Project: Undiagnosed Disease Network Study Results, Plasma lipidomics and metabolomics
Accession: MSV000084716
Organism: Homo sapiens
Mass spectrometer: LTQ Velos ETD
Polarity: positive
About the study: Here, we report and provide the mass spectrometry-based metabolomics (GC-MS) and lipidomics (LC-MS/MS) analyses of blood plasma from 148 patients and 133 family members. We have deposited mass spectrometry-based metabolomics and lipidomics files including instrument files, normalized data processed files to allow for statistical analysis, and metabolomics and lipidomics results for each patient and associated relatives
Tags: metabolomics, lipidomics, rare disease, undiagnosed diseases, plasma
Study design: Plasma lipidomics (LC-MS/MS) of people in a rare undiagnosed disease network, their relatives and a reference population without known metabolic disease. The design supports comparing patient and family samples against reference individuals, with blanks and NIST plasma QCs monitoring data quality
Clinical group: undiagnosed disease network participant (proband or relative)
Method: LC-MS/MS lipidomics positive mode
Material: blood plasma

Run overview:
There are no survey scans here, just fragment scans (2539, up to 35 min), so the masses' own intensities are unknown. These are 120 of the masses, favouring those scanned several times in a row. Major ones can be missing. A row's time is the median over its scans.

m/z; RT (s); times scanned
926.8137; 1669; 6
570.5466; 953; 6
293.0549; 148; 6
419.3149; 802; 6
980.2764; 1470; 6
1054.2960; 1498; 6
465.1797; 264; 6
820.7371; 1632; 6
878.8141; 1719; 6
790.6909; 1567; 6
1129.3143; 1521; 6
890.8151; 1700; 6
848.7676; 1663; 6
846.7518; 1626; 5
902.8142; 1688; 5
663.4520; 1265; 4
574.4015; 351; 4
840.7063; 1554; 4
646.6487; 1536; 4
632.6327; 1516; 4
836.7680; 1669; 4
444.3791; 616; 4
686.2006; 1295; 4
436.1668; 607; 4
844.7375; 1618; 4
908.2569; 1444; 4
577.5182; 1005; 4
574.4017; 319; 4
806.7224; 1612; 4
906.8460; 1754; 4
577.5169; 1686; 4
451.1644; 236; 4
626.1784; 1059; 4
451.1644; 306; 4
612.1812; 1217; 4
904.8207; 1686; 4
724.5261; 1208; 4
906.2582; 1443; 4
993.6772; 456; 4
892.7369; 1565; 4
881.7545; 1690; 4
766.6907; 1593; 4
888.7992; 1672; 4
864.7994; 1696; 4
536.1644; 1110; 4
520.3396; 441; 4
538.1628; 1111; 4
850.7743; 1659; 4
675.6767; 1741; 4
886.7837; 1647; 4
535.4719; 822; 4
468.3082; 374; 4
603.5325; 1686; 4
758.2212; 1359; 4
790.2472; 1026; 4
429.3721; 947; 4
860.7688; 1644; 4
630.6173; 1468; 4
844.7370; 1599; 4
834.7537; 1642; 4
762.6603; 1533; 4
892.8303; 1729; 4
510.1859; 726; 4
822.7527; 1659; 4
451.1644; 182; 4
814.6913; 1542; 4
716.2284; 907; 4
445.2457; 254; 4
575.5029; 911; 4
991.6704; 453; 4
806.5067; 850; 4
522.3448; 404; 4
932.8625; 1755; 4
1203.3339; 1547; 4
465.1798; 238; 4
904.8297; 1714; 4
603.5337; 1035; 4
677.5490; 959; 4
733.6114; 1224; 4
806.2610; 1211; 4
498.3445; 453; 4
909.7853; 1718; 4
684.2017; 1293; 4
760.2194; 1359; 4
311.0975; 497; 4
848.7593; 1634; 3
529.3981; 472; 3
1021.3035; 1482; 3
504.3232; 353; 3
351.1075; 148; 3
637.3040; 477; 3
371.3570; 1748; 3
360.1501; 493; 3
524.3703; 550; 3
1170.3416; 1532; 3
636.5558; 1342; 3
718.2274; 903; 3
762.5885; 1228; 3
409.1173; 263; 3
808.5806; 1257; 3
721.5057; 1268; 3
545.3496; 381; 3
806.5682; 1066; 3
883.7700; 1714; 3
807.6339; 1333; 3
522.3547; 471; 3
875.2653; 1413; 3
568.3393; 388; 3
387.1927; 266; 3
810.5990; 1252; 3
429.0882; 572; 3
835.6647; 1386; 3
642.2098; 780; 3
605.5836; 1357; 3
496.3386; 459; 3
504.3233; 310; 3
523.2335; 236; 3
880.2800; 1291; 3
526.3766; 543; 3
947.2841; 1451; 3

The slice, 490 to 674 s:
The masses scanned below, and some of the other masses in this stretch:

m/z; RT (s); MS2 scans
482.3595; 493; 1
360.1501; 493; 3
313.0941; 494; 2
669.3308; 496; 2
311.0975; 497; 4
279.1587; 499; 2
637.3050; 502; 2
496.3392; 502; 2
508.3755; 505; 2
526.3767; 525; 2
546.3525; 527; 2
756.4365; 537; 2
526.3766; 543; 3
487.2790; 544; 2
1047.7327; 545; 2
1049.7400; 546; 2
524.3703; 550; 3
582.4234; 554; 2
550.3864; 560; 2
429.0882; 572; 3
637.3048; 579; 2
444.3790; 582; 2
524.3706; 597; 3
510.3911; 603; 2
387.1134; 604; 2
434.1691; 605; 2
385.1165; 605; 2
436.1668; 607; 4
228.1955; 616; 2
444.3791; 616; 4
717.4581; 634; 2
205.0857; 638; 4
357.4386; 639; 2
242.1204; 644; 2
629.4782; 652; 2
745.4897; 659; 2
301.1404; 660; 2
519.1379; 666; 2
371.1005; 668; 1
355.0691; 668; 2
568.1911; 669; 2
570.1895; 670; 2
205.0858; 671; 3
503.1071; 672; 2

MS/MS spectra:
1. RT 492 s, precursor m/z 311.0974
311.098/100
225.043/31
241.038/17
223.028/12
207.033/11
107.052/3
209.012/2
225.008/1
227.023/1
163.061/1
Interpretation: Reads as siloxane background ion.

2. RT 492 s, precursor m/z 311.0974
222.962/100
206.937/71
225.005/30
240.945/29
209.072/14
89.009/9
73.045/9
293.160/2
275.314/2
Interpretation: Reads as siloxane background ion. This scan alone may not settle the call.

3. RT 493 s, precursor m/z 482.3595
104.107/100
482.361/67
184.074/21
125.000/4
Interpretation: Likely the lipid LPC O-16:0 (C24H52NO6P, [M+H]+).
Peak assignments: 482.361 precursor; 184.074 C5H15NO4P+; 125.000 C2H6O4P+; 104.107 C5H14NO+

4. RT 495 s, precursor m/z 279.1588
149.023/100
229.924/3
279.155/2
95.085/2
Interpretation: Ion C16H23O4+, likely [M+H]+ of C16H22O4; structure open.
Peak assignments: 149.023 C8H5O3+

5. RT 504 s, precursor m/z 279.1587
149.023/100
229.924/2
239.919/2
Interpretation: Ion C16H23O4+, likely [M+H]+ of C16H22O4; structure open.
Peak assignments: 149.023 C8H5O3+

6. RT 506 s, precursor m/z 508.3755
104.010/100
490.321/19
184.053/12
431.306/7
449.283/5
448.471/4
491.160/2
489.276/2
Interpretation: Best ion formula, uncertain: C26H55NO6P+.

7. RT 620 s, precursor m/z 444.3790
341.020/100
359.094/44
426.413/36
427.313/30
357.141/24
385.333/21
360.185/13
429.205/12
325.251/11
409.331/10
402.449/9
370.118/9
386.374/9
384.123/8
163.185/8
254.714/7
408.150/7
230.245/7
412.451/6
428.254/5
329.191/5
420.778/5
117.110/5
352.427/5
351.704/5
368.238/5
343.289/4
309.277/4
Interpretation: Reads as siloxane background ion. This scan alone may not settle the call.

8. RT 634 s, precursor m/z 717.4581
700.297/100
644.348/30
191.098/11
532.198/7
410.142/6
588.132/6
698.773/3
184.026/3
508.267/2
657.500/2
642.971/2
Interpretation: Best ion formula, uncertain: C42H61N4O6+. This scan alone may not settle the call. Some main peaks are unassigned, so the spectrum may be mixed.

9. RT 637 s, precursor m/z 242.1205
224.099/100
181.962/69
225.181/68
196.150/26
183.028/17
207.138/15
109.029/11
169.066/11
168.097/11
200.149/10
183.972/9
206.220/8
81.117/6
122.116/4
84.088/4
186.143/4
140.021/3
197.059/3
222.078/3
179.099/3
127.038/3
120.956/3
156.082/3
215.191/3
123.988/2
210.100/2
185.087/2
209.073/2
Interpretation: Best ion formula, uncertain: C12H20NO2S+. This scan alone may not settle the call. Some main peaks are unassigned, so the spectrum may be mixed.

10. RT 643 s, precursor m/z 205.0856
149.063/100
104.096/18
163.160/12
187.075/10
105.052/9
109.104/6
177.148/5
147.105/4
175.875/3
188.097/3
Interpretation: Best ion formula, uncertain: C12H13O3+. Some main peaks are unassigned, so the spectrum may be mixed.

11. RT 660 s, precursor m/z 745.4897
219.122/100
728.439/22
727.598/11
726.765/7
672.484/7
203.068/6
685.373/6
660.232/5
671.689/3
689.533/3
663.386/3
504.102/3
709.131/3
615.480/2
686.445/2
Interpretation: Best ion formula, uncertain: C44H65N4O6+. Another ion of the same compound would help confirm this.
Peak assignments: 219.122 C10H19O5+

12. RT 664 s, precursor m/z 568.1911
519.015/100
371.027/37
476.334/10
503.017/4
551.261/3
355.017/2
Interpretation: Reads as siloxane background ion. This scan alone may not settle the call.

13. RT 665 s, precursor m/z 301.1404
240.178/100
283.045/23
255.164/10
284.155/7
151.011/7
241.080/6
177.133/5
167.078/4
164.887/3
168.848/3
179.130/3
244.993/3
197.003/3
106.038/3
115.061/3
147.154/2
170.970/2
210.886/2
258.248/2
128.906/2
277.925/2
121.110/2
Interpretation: Best ion formula, uncertain: C16H22NaO4+. This scan alone may not settle the call. Some main peaks are unassigned, so the spectrum may be mixed.

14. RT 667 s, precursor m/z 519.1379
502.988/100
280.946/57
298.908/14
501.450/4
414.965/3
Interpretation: Reads as siloxane background ion. This scan alone may not settle the call.

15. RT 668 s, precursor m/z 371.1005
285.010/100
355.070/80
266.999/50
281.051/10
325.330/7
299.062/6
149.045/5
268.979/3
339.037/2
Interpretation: Reads as siloxane background ion. This scan alone may not settle the call.

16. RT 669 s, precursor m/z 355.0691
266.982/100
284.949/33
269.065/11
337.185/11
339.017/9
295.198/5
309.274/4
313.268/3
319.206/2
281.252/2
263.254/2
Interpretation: Reads as siloxane background ion. This scan alone may not settle the call.

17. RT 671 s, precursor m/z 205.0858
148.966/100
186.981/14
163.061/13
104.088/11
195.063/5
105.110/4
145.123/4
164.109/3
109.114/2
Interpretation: Best ion formula, uncertain: C12H13O3+. This scan alone may not settle the call. Some main peaks are unassigned, so the spectrum may be mixed.

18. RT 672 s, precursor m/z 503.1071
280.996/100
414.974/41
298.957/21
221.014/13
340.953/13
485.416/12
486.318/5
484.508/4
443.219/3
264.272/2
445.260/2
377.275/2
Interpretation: Reads as siloxane background ion. This scan alone may not settle the call.

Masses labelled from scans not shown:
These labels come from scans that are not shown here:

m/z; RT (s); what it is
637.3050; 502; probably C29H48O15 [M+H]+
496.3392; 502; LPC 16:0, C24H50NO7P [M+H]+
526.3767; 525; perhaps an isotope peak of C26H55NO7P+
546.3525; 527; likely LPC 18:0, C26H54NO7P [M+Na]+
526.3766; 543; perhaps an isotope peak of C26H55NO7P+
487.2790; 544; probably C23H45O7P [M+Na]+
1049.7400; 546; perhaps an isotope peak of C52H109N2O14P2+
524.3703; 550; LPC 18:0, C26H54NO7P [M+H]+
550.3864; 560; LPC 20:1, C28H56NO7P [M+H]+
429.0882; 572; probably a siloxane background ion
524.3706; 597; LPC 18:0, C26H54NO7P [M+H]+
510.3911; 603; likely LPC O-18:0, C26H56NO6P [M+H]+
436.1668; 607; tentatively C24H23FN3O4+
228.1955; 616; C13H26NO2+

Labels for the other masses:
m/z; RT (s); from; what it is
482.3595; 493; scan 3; likely LPC O-16:0, C24H52NO6P [M+H]+
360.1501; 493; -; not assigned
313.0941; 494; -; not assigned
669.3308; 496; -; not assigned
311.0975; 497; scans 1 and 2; probably a siloxane background ion
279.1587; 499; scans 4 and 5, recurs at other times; probably C16H22O4 [M+H]+ (perhaps background, or a peak's tail)
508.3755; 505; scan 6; tentatively C26H55NO6P+
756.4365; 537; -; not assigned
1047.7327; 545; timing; probably [2M+H]+ of the molecule that gives 524.3703 (LPC 18:0)
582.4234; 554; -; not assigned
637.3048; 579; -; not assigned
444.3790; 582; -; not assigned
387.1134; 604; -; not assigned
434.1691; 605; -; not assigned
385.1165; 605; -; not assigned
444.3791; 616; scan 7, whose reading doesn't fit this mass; not assigned
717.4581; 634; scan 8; tentatively C42H61N4O6+ (the spectrum may be mixed)
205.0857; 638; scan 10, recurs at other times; tentatively C12H13O3+ (the spectrum may be mixed) (perhaps background, or a peak's tail)
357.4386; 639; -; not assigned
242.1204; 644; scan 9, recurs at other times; tentatively C12H20NO2S+ (the spectrum may be mixed) (perhaps background, or a peak's tail)
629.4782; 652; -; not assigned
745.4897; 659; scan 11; tentatively C44H65N4O6+
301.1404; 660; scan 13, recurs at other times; tentatively C16H22NaO4+ (the spectrum may be mixed) (perhaps background, or a peak's tail)
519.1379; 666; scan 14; probably a siloxane background ion
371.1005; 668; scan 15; probably a siloxane background ion
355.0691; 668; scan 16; probably a siloxane background ion
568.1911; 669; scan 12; probably a siloxane background ion
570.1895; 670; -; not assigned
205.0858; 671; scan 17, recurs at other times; tentatively C12H13O3+ (the spectrum may be mixed) (perhaps background, or a peak's tail)
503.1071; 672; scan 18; probably a siloxane background ion

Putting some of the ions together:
- At 550 s, 2 masses probably come from one molecule, LPC 18:0 (C26H54NO7P): 524.3703 [M+H]+ and 1047.7327 [2M+H]+.